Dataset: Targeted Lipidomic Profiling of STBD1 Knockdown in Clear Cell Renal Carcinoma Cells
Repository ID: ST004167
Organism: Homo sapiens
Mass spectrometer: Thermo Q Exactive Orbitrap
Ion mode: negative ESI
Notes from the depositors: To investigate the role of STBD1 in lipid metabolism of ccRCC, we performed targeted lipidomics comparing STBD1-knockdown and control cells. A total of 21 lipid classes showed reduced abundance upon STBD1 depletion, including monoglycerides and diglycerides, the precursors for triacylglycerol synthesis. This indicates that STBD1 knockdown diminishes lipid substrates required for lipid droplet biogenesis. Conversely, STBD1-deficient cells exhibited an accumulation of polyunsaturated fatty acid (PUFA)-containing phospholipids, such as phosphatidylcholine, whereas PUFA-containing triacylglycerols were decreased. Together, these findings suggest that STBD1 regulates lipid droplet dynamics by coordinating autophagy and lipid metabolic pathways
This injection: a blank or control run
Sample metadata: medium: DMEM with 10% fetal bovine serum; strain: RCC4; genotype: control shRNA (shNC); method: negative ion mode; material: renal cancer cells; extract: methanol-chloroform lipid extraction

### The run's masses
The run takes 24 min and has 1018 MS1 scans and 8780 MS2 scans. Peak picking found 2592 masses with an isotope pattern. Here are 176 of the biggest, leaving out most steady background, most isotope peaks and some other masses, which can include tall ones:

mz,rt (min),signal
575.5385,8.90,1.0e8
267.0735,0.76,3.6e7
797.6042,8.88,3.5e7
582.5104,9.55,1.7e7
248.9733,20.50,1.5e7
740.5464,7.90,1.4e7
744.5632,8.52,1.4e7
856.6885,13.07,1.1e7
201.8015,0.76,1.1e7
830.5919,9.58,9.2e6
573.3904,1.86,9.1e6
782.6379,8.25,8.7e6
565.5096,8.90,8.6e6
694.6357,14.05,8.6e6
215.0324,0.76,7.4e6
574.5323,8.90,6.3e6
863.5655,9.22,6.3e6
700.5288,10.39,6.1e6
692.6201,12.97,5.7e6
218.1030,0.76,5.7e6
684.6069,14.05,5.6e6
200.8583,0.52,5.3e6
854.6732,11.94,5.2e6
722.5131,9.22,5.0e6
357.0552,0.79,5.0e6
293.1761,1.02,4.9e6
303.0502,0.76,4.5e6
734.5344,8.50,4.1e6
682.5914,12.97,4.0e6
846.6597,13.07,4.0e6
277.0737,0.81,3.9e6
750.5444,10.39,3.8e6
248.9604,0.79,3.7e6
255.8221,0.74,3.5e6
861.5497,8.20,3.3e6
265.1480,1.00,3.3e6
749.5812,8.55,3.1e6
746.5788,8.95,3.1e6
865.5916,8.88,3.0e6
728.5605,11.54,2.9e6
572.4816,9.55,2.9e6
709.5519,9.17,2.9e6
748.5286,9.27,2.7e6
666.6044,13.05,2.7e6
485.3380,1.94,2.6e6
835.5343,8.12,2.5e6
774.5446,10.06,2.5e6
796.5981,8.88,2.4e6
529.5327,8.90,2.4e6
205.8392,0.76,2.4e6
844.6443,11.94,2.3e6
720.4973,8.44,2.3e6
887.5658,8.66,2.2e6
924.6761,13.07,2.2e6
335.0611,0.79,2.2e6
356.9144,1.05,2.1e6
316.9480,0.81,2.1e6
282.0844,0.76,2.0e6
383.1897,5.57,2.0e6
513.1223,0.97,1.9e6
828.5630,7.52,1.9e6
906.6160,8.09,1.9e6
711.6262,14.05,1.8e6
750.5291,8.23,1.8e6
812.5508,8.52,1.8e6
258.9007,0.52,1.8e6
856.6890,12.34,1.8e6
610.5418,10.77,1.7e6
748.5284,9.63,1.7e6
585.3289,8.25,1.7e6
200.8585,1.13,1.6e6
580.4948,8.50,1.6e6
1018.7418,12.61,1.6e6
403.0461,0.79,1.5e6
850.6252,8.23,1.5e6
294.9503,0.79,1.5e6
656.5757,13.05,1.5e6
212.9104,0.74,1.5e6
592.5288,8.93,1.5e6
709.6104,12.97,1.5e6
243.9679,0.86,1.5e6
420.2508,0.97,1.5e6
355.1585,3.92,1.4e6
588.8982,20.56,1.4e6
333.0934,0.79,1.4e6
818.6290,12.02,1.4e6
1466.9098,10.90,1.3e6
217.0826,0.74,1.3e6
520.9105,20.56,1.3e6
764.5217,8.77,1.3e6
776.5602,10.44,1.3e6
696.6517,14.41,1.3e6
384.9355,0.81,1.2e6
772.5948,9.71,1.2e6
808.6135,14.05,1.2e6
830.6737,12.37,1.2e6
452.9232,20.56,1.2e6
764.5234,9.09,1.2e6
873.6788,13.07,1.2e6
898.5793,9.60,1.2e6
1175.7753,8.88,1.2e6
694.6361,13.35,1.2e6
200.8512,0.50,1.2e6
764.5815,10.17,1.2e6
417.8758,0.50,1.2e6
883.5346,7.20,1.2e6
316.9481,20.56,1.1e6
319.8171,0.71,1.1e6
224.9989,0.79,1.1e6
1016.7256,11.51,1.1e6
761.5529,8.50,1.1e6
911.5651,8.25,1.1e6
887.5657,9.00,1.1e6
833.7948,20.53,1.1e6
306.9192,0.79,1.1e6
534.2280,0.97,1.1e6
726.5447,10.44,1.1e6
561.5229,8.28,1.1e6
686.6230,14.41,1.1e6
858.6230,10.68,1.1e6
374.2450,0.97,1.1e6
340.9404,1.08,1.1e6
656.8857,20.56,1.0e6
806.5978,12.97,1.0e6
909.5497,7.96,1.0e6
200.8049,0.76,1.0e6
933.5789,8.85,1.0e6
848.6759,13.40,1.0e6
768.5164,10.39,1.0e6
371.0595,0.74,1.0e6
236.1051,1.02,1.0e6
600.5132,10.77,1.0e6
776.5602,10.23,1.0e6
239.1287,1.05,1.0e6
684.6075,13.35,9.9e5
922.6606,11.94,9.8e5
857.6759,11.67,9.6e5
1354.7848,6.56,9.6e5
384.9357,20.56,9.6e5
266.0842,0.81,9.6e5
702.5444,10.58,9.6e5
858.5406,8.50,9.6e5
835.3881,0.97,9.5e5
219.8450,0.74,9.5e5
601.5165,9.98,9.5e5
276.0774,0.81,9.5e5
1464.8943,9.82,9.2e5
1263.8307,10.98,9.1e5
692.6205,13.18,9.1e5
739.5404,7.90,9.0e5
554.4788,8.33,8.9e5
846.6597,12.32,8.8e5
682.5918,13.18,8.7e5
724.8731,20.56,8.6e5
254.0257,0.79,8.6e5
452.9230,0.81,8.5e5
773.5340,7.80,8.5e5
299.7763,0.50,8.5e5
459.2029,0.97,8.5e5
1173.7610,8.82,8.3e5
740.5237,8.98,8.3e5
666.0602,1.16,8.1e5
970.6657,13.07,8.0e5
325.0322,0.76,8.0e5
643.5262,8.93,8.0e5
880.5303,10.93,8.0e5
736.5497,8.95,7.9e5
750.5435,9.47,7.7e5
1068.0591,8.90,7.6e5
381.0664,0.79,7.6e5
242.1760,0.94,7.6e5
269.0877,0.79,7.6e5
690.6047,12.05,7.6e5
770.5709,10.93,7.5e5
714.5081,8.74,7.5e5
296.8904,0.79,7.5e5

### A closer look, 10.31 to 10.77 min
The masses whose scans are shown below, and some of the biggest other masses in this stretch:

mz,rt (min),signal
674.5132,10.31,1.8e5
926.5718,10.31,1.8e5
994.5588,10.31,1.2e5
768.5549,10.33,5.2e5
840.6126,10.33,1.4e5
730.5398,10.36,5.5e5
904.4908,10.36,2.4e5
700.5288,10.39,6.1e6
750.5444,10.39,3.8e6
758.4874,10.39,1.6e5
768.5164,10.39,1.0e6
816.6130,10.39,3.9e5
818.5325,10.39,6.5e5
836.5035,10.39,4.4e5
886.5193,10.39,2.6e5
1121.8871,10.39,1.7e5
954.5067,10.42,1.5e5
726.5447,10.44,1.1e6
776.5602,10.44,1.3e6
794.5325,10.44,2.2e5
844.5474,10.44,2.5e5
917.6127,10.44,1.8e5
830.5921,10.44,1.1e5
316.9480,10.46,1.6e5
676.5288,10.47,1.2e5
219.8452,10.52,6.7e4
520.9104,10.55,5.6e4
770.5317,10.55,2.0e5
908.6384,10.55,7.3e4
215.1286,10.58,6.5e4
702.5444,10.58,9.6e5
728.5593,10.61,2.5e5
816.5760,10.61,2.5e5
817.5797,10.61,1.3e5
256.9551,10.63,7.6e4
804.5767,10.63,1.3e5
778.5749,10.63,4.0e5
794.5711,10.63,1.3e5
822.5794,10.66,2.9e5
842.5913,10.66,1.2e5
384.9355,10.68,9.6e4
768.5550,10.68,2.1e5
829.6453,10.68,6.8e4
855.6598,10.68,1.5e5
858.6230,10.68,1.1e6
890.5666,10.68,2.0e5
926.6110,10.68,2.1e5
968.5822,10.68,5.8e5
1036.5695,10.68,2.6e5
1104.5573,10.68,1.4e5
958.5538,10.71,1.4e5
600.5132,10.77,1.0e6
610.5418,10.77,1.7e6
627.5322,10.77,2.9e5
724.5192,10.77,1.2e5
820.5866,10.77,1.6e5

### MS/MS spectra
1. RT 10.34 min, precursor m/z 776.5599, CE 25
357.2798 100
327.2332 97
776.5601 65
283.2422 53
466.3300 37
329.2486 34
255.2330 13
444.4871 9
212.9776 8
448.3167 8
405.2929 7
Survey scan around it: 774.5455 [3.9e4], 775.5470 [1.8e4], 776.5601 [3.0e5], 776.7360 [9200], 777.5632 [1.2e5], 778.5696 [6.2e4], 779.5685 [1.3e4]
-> C45H79NO7P-; most likely C45H80NO7P as [M-H]-. No structure assigned.
Peak assignments: 255.2330 C16H31O2- | 283.2422 C21H31- | 327.2332 C22H31O2- | 329.2486 C22H33O2- | 357.2798 C24H37O2- | 466.3300 C23H49NO6P- | 776.5601 C45H79NO7P- precursor

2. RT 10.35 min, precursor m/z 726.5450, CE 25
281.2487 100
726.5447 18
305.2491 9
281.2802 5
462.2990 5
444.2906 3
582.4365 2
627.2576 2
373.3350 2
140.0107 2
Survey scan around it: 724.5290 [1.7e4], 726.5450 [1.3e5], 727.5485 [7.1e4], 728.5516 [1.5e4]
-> Lipid PE O-36:3 (C41H78NO7P, [M-H]-); chains and positions are not fixed.
Peak assignments: 281.2487 C18H33O2- | 305.2491 C20H33O2- | 462.2990 C23H45NO6P- | 726.5447 C41H77NO7P- precursor

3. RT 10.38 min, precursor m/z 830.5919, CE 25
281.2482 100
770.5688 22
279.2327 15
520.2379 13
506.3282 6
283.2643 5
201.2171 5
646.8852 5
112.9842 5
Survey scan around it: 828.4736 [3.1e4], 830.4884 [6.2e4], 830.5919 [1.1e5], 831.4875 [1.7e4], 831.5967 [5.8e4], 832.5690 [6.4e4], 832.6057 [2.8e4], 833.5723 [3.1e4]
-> PC 18:1_18:1, C44H84NO8P, [M+HCOO]-; phosphatidylcholine by its class-specific fragments. Chain lengths come from the fragments; sn-positions and double-bond positions are open.
Peak assignments: 279.2327 C18H31O2- | 281.2482 C18H33O2- | 283.2643 C18H35O2- | 770.5688 C43H81NO8P- (loss of C2H4O2)

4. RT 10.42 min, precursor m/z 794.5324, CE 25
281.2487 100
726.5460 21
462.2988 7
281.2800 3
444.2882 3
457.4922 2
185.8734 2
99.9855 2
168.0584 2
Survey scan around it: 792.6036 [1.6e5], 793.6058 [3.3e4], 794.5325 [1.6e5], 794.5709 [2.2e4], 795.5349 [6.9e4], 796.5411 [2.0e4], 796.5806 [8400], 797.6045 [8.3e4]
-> Comes out with scan 2, and the two masses fit one molecule, C41H78NO7P, as [M-H]- there and [M-H+HCOONa]- here. Likely the lipid PE O-36:3 (C41H78NO7P, [M-H+HCOONa]-). This ion alone may not settle the call.
Peak assignments: 281.2487 C18H33O2- | 462.2988 C23H45NO6P- | 726.5460 C41H77NO7P- (loss of CHNaO2)

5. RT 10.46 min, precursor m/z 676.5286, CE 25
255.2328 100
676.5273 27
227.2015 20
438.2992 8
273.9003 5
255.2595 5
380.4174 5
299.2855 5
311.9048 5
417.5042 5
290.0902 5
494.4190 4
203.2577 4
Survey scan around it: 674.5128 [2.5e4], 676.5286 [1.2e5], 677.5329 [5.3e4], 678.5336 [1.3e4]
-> C37H75NO7P-; most likely C37H76NO7P as [M-H]-. No structure assigned.
Peak assignments: 227.2015 C14H27O2- | 255.2328 C16H31O2- | 438.2992 C21H45NO6P- | 676.5273 C37H75NO7P- precursor

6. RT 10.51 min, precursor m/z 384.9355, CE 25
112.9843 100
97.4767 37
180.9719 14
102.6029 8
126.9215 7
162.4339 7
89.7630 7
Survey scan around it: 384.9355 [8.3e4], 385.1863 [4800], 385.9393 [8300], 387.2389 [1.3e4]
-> Reads as salt cluster ion (C6O6F9Na2-). A better scan would help confirm this.

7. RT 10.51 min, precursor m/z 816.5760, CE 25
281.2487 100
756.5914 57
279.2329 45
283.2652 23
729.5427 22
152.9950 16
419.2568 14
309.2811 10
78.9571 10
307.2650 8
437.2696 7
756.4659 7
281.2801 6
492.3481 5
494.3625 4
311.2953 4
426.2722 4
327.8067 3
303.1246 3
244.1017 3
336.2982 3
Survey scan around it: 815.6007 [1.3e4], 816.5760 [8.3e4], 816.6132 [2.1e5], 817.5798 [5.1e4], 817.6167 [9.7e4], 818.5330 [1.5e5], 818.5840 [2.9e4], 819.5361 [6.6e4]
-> C44H83NO10P-; most likely C44H84NO10P as [M-H]-. No structure assigned.
Peak assignments: 152.9950 C3H6O5P- | 279.2329 C18H31O2- | 281.2487 C18H33O2- | 307.2650 C20H35O2- | 419.2568 C21H40O6P- | 437.2696 C28H37O4- | 494.3625 C25H53NO6P- | 729.5427 C41H78O8P- (loss of C3H5NO2)

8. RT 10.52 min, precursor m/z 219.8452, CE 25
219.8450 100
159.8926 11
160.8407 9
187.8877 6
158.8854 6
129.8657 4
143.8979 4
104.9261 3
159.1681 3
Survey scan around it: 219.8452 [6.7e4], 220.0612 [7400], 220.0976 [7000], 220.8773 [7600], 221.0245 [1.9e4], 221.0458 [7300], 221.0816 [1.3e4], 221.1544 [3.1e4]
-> Reads as inorganic or metal-containing ion.

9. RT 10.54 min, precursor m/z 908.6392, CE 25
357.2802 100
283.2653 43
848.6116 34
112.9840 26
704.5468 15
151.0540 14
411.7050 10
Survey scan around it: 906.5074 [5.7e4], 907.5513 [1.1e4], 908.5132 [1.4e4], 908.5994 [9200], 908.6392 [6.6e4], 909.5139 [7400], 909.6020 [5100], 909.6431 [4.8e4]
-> C51H91NO10P-; most likely C50H90NO8P as [M+HCOO]-. No structure assigned.

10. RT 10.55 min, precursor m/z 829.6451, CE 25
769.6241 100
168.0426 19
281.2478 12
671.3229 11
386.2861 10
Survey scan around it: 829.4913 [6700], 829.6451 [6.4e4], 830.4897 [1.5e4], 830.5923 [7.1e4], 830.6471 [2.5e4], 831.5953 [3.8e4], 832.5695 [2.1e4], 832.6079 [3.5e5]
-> Fragments are those of a sphingomyelin. Mass fits SM 40:2;O2, C45H89N2O6P, as [M+HCOO]-. Sum composition; the individual chains are not resolved.
Peak assignments: 168.0426 C4H11NO4P- | 281.2478 C18H33O2- | 386.2861 C28H36N- | 769.6241 C44H86N2O6P- (loss of C2H4O2)

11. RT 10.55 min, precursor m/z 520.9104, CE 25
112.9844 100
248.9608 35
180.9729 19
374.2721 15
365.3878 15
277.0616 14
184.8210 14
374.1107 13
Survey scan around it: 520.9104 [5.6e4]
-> Reads as inorganic or metal-containing ion.

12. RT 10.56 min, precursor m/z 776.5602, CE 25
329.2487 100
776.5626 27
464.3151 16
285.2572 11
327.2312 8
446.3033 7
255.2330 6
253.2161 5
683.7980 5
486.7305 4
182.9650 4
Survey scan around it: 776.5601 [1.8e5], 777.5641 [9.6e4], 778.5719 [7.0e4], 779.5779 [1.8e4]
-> C45H79NO7P-; most likely C45H80NO7P as [M-H]-. No structure assigned.
Peak assignments: 255.2330 C16H31O2- | 327.2312 C15H36O5P- | 329.2487 C22H33O2- | 446.3033 C23H45NO5P- | 464.3151 C23H47NO6P- | 776.5626 C45H79NO7P- precursor

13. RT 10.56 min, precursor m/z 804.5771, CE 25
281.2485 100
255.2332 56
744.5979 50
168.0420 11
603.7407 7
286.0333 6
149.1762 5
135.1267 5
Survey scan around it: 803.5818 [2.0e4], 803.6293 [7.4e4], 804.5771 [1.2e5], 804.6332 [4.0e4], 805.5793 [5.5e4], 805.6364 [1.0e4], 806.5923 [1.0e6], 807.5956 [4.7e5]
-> Lipid PC 34:1 (C42H82NO8P, [M+HCOO]-); chains and positions are not fixed.
Peak assignments: 168.0420 C8H8O4-• | 255.2332 C16H31O2- | 281.2485 C18H33O2- | 286.0333 C7H13NO9P-

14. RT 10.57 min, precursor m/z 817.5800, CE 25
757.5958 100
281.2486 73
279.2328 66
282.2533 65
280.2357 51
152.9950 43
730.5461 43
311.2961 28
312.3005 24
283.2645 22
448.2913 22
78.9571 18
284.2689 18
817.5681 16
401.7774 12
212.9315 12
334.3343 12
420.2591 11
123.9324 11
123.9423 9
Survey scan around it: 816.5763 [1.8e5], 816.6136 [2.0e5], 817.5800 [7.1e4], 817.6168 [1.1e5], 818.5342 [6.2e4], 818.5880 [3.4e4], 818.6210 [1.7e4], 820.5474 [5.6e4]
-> Ion formula C44H83NO10P-; adduct and structure open. The selected precursor is its M+1 isotope peak. The spectrum may be mixed.

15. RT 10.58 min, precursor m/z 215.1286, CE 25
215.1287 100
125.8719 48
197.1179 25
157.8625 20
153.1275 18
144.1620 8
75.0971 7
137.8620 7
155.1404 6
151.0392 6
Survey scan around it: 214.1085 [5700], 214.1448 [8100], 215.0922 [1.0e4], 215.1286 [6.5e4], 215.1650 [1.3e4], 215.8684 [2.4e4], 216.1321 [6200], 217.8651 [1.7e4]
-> Best ion formula, uncertain: C11H19O4-. The call may need more than this one scan.

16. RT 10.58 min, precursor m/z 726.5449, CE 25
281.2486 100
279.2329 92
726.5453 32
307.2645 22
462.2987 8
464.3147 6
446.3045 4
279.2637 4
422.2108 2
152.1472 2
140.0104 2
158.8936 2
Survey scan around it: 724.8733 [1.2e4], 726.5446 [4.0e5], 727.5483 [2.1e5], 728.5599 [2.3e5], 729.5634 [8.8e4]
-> Ion formula C41H77NO7P-; adduct and structure open.
Peak assignments: 279.2329 C18H31O2- | 281.2486 C18H33O2- | 307.2645 C20H35O2- | 462.2987 C23H45NO6P- | 464.3147 C23H47NO6P- | 726.5453 C41H77NO7P- precursor

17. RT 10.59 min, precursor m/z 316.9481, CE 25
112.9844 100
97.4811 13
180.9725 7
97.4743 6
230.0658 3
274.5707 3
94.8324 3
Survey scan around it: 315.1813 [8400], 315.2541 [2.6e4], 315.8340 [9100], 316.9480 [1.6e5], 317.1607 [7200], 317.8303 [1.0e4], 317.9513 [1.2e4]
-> Reads as inorganic or metal-containing ion. A better scan would help confirm this.

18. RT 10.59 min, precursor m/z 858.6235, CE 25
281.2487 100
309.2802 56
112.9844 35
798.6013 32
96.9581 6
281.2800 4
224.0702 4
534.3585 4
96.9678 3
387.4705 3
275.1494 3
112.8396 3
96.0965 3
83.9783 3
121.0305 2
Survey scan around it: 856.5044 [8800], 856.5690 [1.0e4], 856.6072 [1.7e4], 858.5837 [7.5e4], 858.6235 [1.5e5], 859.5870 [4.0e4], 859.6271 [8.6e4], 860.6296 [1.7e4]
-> Level 3: PC 18:1_20:1 | C46H88NO8P | [M+HCOO]-. Double-bond positions are not determined.
Peak assignments: 224.0702 C7H15NO5P- | 281.2487 C18H33O2- | 309.2802 C20H37O2- | 798.6013 C45H85NO8P- (loss of C2H4O2)

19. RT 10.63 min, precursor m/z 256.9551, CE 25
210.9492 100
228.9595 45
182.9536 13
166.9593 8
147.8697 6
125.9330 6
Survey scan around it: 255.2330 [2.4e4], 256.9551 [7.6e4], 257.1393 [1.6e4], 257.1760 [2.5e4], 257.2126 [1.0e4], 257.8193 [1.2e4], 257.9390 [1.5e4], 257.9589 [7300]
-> Reads as inorganic or metal-containing ion.

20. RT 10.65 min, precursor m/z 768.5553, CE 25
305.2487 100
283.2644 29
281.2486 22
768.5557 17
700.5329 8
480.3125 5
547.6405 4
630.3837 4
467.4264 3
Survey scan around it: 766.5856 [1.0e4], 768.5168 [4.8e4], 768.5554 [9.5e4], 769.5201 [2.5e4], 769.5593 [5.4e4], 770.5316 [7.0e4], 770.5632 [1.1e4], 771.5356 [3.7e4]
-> C43H79NO8P-; most likely C43H80NO8P as [M-H]-. No structure assigned. Class: Glycerophospholipids.
Peak assignments: 281.2486 C18H33O2- | 283.2644 C18H35O2- | 305.2487 C20H33O2- | 768.5557 C43H79NO8P- precursor

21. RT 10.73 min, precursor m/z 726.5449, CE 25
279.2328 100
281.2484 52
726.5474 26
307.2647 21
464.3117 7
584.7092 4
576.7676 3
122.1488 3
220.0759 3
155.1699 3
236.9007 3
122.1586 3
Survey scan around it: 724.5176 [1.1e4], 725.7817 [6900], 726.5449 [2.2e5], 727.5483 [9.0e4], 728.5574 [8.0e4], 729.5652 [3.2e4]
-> C41H77NO7P-; most likely C41H78NO7P as [M-H]-. No structure assigned.
Peak assignments: 279.2328 C18H31O2- | 281.2484 C18H33O2- | 307.2647 C20H35O2- | 726.5474 C41H77NO7P- precursor

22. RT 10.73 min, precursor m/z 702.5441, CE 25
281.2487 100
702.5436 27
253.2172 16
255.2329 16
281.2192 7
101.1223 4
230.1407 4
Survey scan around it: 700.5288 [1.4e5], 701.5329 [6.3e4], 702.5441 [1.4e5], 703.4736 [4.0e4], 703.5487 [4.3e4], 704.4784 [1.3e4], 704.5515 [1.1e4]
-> C39H77NO7P-; most likely C39H78NO7P as [M-H]-. No structure assigned.
Peak assignments: 253.2172 C16H29O2- | 255.2329 C16H31O2- | 281.2487 C18H33O2- | 702.5436 C39H77NO7P- precursor

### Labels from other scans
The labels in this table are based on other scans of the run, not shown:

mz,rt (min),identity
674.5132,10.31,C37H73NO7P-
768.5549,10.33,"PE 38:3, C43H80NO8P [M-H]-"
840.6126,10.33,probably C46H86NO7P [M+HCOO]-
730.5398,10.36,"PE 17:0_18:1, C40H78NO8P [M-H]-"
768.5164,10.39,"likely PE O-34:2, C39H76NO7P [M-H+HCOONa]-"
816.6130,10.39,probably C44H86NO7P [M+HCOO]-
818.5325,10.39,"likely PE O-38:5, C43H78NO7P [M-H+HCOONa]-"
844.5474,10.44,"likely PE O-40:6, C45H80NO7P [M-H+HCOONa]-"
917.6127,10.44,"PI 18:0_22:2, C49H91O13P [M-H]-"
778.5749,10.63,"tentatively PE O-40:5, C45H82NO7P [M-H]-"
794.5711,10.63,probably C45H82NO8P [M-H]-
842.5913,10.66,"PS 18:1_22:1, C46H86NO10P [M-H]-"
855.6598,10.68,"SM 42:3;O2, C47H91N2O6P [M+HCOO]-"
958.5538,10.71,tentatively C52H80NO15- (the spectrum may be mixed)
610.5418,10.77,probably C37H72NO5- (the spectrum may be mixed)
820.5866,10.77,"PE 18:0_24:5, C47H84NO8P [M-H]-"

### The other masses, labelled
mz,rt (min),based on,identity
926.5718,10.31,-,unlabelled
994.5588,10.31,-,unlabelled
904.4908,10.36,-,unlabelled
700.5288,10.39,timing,probably [M-H]- of the molecule that gives 768.5164 (likely PE O-34:2)
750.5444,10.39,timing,probably [M-H]- of the molecule that gives 818.5325 (likely PE O-38:5)
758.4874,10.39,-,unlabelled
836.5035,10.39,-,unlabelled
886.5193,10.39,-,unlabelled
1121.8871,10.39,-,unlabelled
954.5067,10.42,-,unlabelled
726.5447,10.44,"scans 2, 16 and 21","PE O-36:3, C41H78NO7P [M-H]-"
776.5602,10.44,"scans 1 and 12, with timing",probably [M-H]- of the molecule that gives 844.5474 (likely PE O-40:6)
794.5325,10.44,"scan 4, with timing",probably [M-H+HCOONa]- of the molecule that gives 726.5447 (PE O-36:3)
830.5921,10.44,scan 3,"PC 18:1_18:1, C44H84NO8P [M+HCOO]-"
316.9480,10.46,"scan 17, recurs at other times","probably an inorganic or metal-containing ion (perhaps background, or a peak's tail)"
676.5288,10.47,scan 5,probably C37H76NO7P [M-H]-
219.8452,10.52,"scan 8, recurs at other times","probably an inorganic or metal-containing ion (perhaps background, or a peak's tail)"
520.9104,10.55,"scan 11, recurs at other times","probably an inorganic or metal-containing ion (perhaps background, or a peak's tail)"
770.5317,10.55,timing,probably [M-H+HCOONa]- of the molecule that gives 702.5444 (C39H78NO7P)
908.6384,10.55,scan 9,probably C50H90NO8P [M+HCOO]-
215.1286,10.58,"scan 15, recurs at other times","tentatively C11H19O4- (perhaps background, or a peak's tail)"
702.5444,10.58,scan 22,probably C39H78NO7P [M-H]-
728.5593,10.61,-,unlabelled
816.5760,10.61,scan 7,probably C44H84NO10P [M-H]-
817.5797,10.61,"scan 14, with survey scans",probably an isotope peak of 816.5760
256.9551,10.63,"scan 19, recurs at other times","probably an inorganic or metal-containing ion (perhaps background, or a peak's tail)"
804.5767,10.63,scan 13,"PC 34:1, C42H82NO8P [M+HCOO]-"
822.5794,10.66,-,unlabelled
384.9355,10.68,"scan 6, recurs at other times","probably a salt cluster ion (perhaps background, or a peak's tail)"
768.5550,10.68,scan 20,probably C43H80NO8P [M-H]-
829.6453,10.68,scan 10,"SM 40:2;O2, C45H89N2O6P [M+HCOO]-"
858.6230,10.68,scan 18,"PC 18:1_20:1, C46H88NO8P [M+HCOO]-"
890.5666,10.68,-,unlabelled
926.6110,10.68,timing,probably [M+HCOO+HCOONa]- of the molecule that gives 858.6230 (PC 18:1_20:1)
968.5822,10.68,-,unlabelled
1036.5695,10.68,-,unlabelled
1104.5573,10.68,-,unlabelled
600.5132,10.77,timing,probably [M+Cl]- of the molecule that gives 610.5418 (C36H71NO3)
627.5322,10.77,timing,probably [M+NO3]- of the molecule that gives 610.5418 (C36H71NO3)
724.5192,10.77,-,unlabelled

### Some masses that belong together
- At 10.39 min, 2 masses probably come from one molecule, likely PE O-34:2 (C39H76NO7P): 768.5164 [M-H+HCOONa]- and 700.5288 [M-H]-.
- At 10.39 min, 2 masses probably come from one molecule, likely PE O-38:5 (C43H78NO7P): 818.5325 [M-H+HCOONa]- and 750.5444 [M-H]-.
- At 10.44 min, 2 masses probably come from one molecule, PE O-36:3 (C41H78NO7P): 726.5447 [M-H]- and 794.5325 [M-H+HCOONa]-.
- At 10.44 min, 2 masses probably come from one molecule, likely PE O-40:6 (C45H80NO7P): 844.5474 [M-H+HCOONa]- and 776.5602 [M-H]-.
- At 10.58 min, 2 masses probably come from one molecule, C39H78NO7P: 702.5444 [M-H]- and 770.5317 [M-H+HCOONa]-.
- At 10.68 min, 2 masses probably come from one molecule, PC 18:1_20:1 (C46H88NO8P): 858.6230 [M+HCOO]- and 926.6110 [M+HCOO+HCOONa]-.
- At 10.77 min, 3 masses probably come from one molecule, C36H71NO3: 610.5418 [M+HCOO]-, 600.5132 [M+Cl]- and 627.5322 [M+NO3]-.